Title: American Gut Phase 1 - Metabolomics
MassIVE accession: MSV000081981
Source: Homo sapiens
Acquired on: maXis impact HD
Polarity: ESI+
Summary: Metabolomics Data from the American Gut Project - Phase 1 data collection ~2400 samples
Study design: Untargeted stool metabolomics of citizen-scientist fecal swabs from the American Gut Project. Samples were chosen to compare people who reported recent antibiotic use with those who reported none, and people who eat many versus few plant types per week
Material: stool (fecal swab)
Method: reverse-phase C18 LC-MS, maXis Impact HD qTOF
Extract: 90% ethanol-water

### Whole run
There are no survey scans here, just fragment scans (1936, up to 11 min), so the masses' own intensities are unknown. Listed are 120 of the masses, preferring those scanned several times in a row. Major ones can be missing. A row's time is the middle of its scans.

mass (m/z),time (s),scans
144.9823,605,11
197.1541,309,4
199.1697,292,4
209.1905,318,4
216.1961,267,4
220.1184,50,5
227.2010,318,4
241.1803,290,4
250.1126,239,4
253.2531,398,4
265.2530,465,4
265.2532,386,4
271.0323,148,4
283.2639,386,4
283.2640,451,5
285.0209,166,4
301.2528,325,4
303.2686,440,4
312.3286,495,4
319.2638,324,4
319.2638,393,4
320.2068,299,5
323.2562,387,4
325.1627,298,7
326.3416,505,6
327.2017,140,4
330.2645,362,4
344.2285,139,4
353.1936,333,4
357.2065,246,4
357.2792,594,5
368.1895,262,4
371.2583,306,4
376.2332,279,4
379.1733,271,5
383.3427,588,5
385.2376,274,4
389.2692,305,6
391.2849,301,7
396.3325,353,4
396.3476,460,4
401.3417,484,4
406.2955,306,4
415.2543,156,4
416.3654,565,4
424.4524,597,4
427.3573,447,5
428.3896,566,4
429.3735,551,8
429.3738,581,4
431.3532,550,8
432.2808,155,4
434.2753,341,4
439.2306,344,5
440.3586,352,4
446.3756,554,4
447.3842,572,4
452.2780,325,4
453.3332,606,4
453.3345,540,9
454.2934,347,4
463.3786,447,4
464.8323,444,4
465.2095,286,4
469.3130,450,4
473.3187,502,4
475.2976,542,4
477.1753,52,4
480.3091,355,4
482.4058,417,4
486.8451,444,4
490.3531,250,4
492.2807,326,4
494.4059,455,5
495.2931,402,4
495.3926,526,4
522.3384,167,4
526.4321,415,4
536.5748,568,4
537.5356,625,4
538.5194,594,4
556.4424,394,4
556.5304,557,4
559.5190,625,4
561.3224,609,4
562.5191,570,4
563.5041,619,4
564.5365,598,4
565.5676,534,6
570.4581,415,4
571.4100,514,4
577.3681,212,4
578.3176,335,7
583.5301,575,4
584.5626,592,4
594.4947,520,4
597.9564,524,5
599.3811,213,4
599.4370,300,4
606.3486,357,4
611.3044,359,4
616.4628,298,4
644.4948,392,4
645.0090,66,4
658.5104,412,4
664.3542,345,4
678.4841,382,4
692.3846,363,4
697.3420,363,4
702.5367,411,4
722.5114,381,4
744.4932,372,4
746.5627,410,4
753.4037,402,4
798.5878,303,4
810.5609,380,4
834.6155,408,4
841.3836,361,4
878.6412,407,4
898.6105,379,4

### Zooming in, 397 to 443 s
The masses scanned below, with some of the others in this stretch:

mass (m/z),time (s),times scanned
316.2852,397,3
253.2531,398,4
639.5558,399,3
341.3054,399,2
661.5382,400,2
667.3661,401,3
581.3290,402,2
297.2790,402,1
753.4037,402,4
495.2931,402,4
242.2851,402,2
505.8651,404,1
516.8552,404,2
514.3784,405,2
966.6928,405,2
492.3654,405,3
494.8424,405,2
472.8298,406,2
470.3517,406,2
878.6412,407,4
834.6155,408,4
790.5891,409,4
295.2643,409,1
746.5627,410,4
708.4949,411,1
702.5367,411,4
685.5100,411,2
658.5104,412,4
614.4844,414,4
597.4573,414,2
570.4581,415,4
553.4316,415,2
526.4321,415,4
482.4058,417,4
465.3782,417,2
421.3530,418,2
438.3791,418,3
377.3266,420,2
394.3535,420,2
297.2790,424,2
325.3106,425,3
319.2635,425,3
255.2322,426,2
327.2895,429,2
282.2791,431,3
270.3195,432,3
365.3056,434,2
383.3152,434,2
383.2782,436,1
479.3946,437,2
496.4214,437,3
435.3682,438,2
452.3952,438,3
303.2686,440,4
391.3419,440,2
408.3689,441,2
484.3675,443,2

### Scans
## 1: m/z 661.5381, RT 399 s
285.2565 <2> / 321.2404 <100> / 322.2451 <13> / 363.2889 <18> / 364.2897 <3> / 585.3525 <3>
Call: Ion formula probably C41H73O6+. A better scan would help confirm this.

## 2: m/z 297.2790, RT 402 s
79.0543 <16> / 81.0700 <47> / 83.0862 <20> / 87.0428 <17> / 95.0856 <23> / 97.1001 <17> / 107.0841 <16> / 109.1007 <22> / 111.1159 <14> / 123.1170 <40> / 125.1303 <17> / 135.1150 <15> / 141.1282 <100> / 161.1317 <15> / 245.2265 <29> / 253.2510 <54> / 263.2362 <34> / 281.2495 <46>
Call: Likely formula C19H36O2 ([M+H]+, ion C19H37O2+).
Peaks: m/z 79.0543 C6H7+; m/z 81.0700 C6H9+; m/z 83.0862 C6H11+; m/z 95.0856 C7H11+; m/z 109.1007 C8H13+; m/z 123.1170 C9H15+; m/z 141.1282 C9H17O+; m/z 245.2265 C18H29+

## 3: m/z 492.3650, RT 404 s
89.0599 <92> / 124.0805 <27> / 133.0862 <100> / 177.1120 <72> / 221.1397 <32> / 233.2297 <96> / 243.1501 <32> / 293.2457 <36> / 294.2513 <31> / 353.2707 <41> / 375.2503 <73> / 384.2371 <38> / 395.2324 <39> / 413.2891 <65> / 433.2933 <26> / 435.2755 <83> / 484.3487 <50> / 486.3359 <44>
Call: By mass alone: 89.0599 C4H9O2+. Often a marker: 89.0599 (polyethylene glycol unit); isomers are possible.

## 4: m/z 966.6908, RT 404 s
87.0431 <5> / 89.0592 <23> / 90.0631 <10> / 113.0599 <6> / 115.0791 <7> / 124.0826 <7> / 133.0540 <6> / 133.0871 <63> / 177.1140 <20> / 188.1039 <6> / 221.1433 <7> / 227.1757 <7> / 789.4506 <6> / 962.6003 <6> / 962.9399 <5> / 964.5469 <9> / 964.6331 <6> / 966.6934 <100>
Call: Ion formula probably C47H100NO18+. This spectrum alone may not be enough to confirm it.
Peaks: m/z 89.0592 C4H9O2+; m/z 113.0599 C6H9O2+; m/z 966.6934 C47H100NO18+ precursor
Structure candidates for C47H96O18 [M+NH4]+, most likely first: CCCCCCCCCCCCCOCCOCCOCCOCCOCCOCCOCCOCCOCCOCCOCCOCCOCCOCCOCCOCCOCCO (0.13); CC(C)CCCCCCCCCCOCCOCCOCCOCCOCCOCCOCCOCCOCCOCCOCCOCCOCCOCCOCCOCCOCCO (0.05); other (0.82)

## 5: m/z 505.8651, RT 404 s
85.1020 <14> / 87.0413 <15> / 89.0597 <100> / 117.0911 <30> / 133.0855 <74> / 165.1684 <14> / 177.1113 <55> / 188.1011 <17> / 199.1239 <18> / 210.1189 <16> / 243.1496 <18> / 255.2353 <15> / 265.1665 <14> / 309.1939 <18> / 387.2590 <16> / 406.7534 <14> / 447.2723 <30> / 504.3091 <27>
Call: By mass alone: 117.0911 C6H13O2+, 89.0597 C4H9O2+. Often a marker: 89.0597 (polyethylene glycol unit); isomers are possible.

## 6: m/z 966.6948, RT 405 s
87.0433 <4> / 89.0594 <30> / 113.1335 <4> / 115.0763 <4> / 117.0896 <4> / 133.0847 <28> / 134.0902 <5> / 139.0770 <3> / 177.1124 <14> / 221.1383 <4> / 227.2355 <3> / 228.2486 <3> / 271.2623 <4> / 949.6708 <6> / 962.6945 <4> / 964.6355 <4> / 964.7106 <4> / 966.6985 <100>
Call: Ion formula probably C47H100NO18+.

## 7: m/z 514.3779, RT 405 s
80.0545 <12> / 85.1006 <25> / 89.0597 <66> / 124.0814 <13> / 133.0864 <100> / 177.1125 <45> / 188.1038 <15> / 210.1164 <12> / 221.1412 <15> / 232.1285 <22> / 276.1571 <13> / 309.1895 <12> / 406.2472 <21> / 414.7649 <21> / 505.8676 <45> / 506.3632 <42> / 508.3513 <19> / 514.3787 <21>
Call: By mass alone: 89.0597 C4H9O2+. Often a marker: 89.0597 (polyethylene glycol unit); isomers are possible.

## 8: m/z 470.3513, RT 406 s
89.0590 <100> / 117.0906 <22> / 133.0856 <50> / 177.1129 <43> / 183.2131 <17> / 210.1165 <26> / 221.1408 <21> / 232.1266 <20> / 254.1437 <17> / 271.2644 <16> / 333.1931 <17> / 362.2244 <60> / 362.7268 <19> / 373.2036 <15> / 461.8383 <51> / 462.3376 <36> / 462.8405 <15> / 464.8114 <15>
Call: No confident match or formula.

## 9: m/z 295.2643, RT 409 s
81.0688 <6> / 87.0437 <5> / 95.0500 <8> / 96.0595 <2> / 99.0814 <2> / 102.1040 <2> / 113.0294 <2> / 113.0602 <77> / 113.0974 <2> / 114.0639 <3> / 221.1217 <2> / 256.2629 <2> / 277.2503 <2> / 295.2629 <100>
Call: Ion formula probably C19H35O2+. A better scan would help confirm this.
Peaks: m/z 87.0437 C4H7O2+; m/z 95.0500 C6H7O+; m/z 113.0602 C6H9O2+; m/z 295.2629 C19H35O2+ precursor

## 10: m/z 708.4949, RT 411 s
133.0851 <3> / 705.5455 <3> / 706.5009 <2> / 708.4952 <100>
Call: Ion formula probably C40H71NO7P+. A better scan would help confirm this.

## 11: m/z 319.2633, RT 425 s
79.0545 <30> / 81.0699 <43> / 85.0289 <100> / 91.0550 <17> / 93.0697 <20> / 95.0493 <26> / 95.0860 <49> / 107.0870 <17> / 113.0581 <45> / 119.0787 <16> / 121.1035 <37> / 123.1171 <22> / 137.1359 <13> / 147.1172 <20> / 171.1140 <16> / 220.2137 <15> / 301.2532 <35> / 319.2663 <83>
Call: Neutral losses: H2O to 301.2532. By mass alone: 147.1172 C11H15+, 123.1171 C9H15+, 95.0860 C7H11+, 95.0493 C6H7O+, 93.0697 C7H9+, 85.0289 C4H5O2+, 81.0699 C6H9+, 79.0545 C6H7+.

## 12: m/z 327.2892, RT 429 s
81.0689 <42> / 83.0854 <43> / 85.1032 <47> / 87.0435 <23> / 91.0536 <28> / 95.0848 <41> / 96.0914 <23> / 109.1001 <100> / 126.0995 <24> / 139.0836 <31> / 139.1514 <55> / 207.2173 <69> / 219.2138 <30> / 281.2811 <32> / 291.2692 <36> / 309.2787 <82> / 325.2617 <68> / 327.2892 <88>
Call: Ion formula probably C20H39O3+.

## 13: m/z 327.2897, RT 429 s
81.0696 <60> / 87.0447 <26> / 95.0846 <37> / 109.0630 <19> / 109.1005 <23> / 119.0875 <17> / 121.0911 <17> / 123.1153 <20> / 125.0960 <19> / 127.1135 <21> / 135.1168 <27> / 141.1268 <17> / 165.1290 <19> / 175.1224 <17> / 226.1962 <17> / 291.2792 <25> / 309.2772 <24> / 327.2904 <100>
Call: Ion formula C20H39O3+; adduct and structure open.

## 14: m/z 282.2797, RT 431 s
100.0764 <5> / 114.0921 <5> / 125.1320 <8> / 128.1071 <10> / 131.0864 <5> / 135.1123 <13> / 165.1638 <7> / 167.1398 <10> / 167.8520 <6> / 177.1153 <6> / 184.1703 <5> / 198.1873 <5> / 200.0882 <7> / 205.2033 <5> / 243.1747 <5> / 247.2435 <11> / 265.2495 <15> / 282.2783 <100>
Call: Ion formula C18H36NO+; adduct and structure open.

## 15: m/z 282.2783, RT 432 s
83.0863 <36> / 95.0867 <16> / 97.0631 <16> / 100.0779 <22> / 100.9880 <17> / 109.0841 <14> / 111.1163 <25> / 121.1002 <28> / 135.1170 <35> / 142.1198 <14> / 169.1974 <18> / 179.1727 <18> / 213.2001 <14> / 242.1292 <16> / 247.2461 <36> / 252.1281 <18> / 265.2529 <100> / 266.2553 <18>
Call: Neutral losses: NH3 to 265.2529. By mass alone: 83.0863 C6H11+.

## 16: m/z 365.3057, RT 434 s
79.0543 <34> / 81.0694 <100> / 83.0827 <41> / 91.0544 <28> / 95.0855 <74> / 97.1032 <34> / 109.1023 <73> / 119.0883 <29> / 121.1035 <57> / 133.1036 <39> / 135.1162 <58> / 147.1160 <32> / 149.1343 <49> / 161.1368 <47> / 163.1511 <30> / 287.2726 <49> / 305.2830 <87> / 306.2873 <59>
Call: Ion formula C23H41O3+; adduct and structure open. A better scan would help confirm this.

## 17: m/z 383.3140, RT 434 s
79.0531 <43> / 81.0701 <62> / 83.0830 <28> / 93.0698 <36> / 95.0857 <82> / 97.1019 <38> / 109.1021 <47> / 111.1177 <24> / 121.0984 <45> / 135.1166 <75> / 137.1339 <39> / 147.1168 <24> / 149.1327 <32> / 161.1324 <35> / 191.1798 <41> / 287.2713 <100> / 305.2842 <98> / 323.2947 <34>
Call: Likely formula C23H42O4 ([M+H]+, ion C23H43O4+).
Peaks: m/z 81.0701 C6H9+; m/z 93.0698 C7H9+; m/z 95.0857 C7H11+; m/z 97.1019 C7H13+; m/z 109.1021 C8H13+; m/z 111.1177 C8H15+; m/z 135.1166 C10H15+; m/z 147.1168 C11H15+; m/z 149.1327 C11H17+; m/z 161.1324 C12H17+; m/z 191.1798 C14H23+; m/z 305.2842 C21H37O+ (C2H6O3 lost); m/z 323.2947 C21H39O2+ (C2H4O2 lost)
Structure candidates for C23H42O4 [M+H]+, most likely first: 2,4-dihydroxyhenicosa-12,15-dienyl acetate, CCCCCC=CCC=CCCCCCCCC(O)CC(O)COC(C)=O (0.37); other (0.63)

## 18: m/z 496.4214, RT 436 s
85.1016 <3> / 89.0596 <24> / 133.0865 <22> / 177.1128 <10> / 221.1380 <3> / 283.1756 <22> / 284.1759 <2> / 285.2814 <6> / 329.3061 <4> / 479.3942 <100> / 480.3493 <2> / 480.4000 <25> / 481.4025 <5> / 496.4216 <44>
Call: [M+NH4]+ of C26H54O7; a weak lead is 3,6,9,12,15,18-Hexaoxadotriacontan-1-ol, CCCCCCCCCCCCCCOCCOCCOCCOCCOCCOCCO or something close to it.
Peaks: m/z 283.1756 C12H27O7+; m/z 479.3942 C26H55O7+ (NH3 lost); m/z 496.4216 C26H58NO7+ precursor

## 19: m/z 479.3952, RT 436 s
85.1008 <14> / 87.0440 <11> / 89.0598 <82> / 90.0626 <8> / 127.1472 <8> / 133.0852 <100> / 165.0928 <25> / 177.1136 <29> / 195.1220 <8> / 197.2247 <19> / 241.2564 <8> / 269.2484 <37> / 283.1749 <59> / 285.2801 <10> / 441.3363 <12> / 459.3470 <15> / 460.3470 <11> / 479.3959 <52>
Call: Appears at about the same time as scan 18, and together they fit one molecule, C26H54O7, as [M+NH4]+ there and [M+H]+ here. The ion is then C26H55O7+.
Peaks: m/z 85.1008 C6H13+; m/z 87.0440 C4H7O2+; m/z 195.1220 C8H19O5+; m/z 283.1749 C12H27O7+; m/z 285.2801 C18H37O2+; m/z 479.3959 C26H55O7+ precursor
Structure candidates for C26H54O7 [M+H]+, most likely first: 3,6,9,12,15,18-Hexaoxadotriacontan-1-ol, CCCCCCCCCCCCCCOCCOCCOCCOCCOCCOCCO (0.31); CCCCCCCCCCCCCCC(O)COCCOCCOCCOCCOCCO (0.04); CC(C)(C)OCCCCCCCCCCCCOCCOCCOCCOCCOCCO (0.04); CCCCCCCCCCCCCCOCOCCCOCCOCCOCCOCCO (0.04); CCCCCCCCCCOCCOCCOCCOCCOCCOCCCCCCO (0.03); other (0.54)

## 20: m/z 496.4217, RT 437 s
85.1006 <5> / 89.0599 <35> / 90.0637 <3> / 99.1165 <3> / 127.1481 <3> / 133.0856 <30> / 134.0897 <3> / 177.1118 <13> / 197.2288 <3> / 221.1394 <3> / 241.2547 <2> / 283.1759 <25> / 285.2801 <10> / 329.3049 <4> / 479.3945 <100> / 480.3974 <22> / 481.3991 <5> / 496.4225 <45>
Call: [M+NH4]+ of C26H54O7; a weak lead is 3,6,9,12,15,18-Hexaoxadotriacontan-1-ol, CCCCCCCCCCCCCCOCCOCCOCCOCCOCCOCCO or something close to it. Class: Organooxygen compounds.
Peaks: m/z 85.1006 C6H13+; m/z 283.1759 C12H27O7+; m/z 479.3945 C26H55O7+ (NH3 lost); m/z 496.4225 C26H58NO7+ precursor

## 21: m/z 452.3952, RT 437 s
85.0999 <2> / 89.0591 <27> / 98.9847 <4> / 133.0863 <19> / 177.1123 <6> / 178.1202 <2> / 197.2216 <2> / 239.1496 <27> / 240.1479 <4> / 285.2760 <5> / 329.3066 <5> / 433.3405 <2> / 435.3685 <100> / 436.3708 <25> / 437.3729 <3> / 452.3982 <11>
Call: [M+NH4]+ of C24H50O6; a weak lead is CCCCCCCCCCCCCCOCCOCCOCCOCCOCCO or something close to it.
Peaks: m/z 239.1496 C10H23O6+; m/z 435.3685 C24H51O6+ (NH3 lost); m/z 452.3982 C24H54NO6+ precursor

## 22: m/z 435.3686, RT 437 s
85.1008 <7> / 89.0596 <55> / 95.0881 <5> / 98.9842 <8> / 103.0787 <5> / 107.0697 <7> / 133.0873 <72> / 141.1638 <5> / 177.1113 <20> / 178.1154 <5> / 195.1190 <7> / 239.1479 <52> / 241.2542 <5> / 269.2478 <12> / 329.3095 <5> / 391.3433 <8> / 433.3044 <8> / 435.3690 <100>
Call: Comes out with scan 21, and the two masses fit one molecule, C24H50O6, as [M+NH4]+ there and [M+H]+ here. That would make the ion C24H51O6+.

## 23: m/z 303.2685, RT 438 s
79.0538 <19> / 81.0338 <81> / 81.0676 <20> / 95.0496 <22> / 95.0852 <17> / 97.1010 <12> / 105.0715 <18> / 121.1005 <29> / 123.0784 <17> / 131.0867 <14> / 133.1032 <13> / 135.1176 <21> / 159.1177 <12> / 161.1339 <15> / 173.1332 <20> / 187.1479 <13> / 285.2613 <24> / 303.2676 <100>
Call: Ion formula C21H35O+; adduct and structure open. A better scan would help confirm this.
Peaks: m/z 79.0538 C6H7+; m/z 81.0338 C5H5O+; m/z 95.0496 C6H7O+; m/z 95.0852 C7H11+; m/z 97.1010 C7H13+; m/z 121.1005 C9H13+; m/z 131.0867 C10H11+; m/z 135.1176 C10H15+; m/z 159.1177 C12H15+; m/z 173.1332 C13H17+; m/z 187.1479 C14H19+; m/z 303.2676 C21H35O+ precursor
Structure candidates for C21H34O [M+H]+, most likely first: CCC1CCC2C3CCC4CC(=O)CCC4(C)C3CCC12C (0.05); pregnan-21-al, CC12CCC3C(CCC4CCCCC43C)C1CCC2CC=O (0.04); CCC1C(=O)CC2C3CCC4CCCCC4(C)C3CCC12C (0.04); other (0.87)

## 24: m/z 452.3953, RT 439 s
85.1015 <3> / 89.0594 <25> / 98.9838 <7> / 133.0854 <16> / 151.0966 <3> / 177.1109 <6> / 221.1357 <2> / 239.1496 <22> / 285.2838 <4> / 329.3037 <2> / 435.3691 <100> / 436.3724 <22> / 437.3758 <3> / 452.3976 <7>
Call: [M+NH4]+ of C24H50O6; a weak lead is CCCCCCCCCCCCCCOCCOCCOCCOCCOCCO or something close to it.
Peaks: m/z 239.1496 C10H23O6+; m/z 435.3691 C24H51O6+ (NH3 lost); m/z 452.3976 C24H54NO6+ precursor

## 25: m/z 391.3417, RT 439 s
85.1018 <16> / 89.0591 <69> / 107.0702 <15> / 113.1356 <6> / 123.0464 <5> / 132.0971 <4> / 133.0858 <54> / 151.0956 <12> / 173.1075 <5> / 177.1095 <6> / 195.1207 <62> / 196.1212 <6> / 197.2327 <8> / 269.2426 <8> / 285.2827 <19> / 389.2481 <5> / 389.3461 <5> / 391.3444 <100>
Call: [M+H]+ of C22H46O5; a weak lead is 2-[2-[2-(2-tetradecoxyethoxy)ethoxy]ethoxy]ethanol, CCCCCCCCCCCCCCOCCOCCOCCOCCO or something close to it. A better scan would help confirm this.
Peaks: m/z 85.1018 C6H13+; m/z 107.0702 C4H11O3+; m/z 391.3444 C22H47O5+ precursor

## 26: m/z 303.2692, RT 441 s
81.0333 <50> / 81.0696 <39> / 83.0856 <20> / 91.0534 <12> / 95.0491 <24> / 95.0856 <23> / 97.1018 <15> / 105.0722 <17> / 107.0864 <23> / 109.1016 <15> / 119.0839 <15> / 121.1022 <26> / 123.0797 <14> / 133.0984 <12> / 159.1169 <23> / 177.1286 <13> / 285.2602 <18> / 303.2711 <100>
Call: By mass alone: 159.1169 C12H15+, 109.1016 C8H13+, 97.1018 C7H13+, 95.0856 C7H11+, 95.0491 C6H7O+, 83.0856 C6H11+, 81.0696 C6H9+, 81.0333 C5H5O+.

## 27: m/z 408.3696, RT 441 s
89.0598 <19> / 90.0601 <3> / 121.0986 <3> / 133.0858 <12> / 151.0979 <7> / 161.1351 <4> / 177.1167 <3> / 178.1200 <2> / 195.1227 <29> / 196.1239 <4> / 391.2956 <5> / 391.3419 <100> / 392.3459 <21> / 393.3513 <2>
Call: Appears at about the same time as scan 25, and together they fit one molecule, C22H46O5, as [M+H]+ there and [M+NH4]+ here. [M+NH4]+ of C22H46O5; a weak lead is 2-[2-[2-(2-tetradecoxyethoxy)ethoxy]ethoxy]ethanol, CCCCCCCCCCCCCCOCCOCCOCCOCCO or something close to it.
Peaks: m/z 195.1227 C8H19O5+; m/z 391.3419 C22H47O5+ (NH3 lost)

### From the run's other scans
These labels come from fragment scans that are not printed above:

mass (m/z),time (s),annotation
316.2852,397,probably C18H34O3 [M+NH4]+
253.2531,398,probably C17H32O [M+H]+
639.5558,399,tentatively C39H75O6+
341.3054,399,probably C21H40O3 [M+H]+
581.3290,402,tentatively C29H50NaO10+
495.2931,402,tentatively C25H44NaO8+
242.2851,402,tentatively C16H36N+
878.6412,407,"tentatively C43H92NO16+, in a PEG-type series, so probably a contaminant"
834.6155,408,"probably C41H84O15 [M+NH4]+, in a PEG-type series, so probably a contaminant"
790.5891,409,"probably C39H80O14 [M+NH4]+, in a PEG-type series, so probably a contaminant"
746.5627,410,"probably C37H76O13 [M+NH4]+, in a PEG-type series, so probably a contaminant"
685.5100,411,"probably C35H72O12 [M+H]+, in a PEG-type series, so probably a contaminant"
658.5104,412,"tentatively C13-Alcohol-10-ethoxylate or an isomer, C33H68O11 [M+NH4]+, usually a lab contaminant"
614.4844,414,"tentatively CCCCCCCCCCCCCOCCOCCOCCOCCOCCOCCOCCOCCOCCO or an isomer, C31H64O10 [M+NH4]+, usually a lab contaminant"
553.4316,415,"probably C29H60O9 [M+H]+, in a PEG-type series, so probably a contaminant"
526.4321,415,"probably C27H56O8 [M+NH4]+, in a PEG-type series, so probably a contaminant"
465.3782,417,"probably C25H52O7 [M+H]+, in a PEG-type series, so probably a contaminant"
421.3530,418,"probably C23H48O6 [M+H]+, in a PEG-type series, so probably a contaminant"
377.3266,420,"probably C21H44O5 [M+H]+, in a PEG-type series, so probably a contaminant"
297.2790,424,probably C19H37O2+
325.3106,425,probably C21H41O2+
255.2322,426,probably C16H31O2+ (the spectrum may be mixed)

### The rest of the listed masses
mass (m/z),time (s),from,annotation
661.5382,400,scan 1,tentatively C41H73O6+
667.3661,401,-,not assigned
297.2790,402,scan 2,probably C19H36O2 [M+H]+
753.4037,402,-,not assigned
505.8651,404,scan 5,not assigned
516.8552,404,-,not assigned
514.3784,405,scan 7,not assigned
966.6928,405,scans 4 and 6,tentatively C47H100NO18+
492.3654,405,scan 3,not assigned
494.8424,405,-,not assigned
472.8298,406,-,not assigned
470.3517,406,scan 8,not assigned
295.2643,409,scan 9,tentatively C19H35O2+
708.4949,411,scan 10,tentatively C40H71NO7P+
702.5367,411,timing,"probably [M+NH4]+ of the molecule that gives 685.5100 (C35H72O12), in a PEG-type series, so probably a contaminant"
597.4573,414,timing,"probably [M+H]+ of the molecule that gives 614.4844 (tentatively CCCCCCCCCCCCCOCCOCCOCCOCCOCCOCCOCCOCCOCCO or an isomer), usually a lab contaminant"
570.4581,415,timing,"probably [M+NH4]+ of the molecule that gives 553.4316 (C29H60O9), in a PEG-type series, so probably a contaminant"
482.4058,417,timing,"probably [M+NH4]+ of the molecule that gives 465.3782 (C25H52O7), in a PEG-type series, so probably a contaminant"
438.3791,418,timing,"probably [M+NH4]+ of the molecule that gives 421.3530 (C23H48O6), in a PEG-type series, so probably a contaminant"
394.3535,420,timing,"probably [M+NH4]+ of the molecule that gives 377.3266 (C21H44O5), in a PEG-type series, so probably a contaminant"
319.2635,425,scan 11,not assigned
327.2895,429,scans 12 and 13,tentatively C20H39O3+
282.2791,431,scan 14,probably C18H36NO+
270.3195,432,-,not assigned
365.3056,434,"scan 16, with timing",probably [M+H-H2O]+ of the molecule that gives 383.3152 (C23H42O4)
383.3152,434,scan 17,probably C23H42O4 [M+H]+
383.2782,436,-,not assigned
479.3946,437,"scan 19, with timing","probably [M+H]+ of the molecule that gives 496.4214 (tentatively 3,6,9,12,15,18-Hexaoxadotriacontan-1-ol or an isomer), usually a lab contaminant"
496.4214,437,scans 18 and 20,"tentatively 3,6,9,12,15,18-Hexaoxadotriacontan-1-ol or an isomer, C26H54O7 [M+NH4]+, usually a lab contaminant"
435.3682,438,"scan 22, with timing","probably [M+H]+ of the molecule that gives 452.3952 (tentatively CCCCCCCCCCCCCCOCCOCCOCCOCCOCCO or an isomer), usually a lab contaminant"
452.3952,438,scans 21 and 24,"tentatively CCCCCCCCCCCCCCOCCOCCOCCOCCOCCO or an isomer, C24H50O6 [M+NH4]+, usually a lab contaminant"
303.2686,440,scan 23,probably C21H35O+
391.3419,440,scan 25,"tentatively 2-[2-[2-(2-tetradecoxyethoxy)ethoxy]ethoxy]ethanol or an isomer, C22H46O5 [M+H]+, usually a lab contaminant"
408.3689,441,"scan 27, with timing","probably [M+NH4]+ of the molecule that gives 391.3419 (C22H46O5), usually a lab contaminant"
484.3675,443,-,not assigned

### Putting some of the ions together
- At 411 s, 2 masses probably come from one molecule, C35H72O12, in a PEG-type series, so probably a contaminant: 685.5100 [M+H]+ and 702.5367 [M+NH4]+.
- At 414 s, 2 masses probably come from one molecule, tentatively CCCCCCCCCCCCCOCCOCCOCCOCCOCCOCCOCCOCCOCCO or an isomer (C31H64O10), usually a lab contaminant: 614.4844 [M+NH4]+ and 597.4573 [M+H]+.
- At 415 s, 2 masses probably come from one molecule, C29H60O9, in a PEG-type series, so probably a contaminant: 553.4316 [M+H]+ and 570.4581 [M+NH4]+.
- At 417 s, 2 masses probably come from one molecule, C25H52O7, in a PEG-type series, so probably a contaminant: 465.3782 [M+H]+ and 482.4058 [M+NH4]+.
- At 418 s, 2 masses probably come from one molecule, C23H48O6, in a PEG-type series, so probably a contaminant: 421.3530 [M+H]+ and 438.3791 [M+NH4]+.
- At 420 s, 2 masses probably come from one molecule, C21H44O5, in a PEG-type series, so probably a contaminant: 377.3266 [M+H]+ and 394.3535 [M+NH4]+.
- At 434 s, 2 masses probably come from one molecule, C23H42O4: 383.3152 [M+H]+ and 365.3056 [M+H-H2O]+.
- At 437 s, 2 masses probably come from one molecule, tentatively 3,6,9,12,15,18-Hexaoxadotriacontan-1-ol or an isomer (C26H54O7), usually a lab contaminant: 496.4214 [M+NH4]+ and 479.3946 [M+H]+.
- At 438 s, 2 masses probably come from one molecule, tentatively CCCCCCCCCCCCCCOCCOCCOCCOCCOCCO or an isomer (C24H50O6), usually a lab contaminant: 452.3952 [M+NH4]+ and 435.3682 [M+H]+.
- At 440 s, 2 masses probably come from one molecule, tentatively 2-[2-[2-(2-tetradecoxyethoxy)ethoxy]ethoxy]ethanol or an isomer (C22H46O5), usually a lab contaminant: 391.3419 [M+H]+ and 408.3689 [M+NH4]+.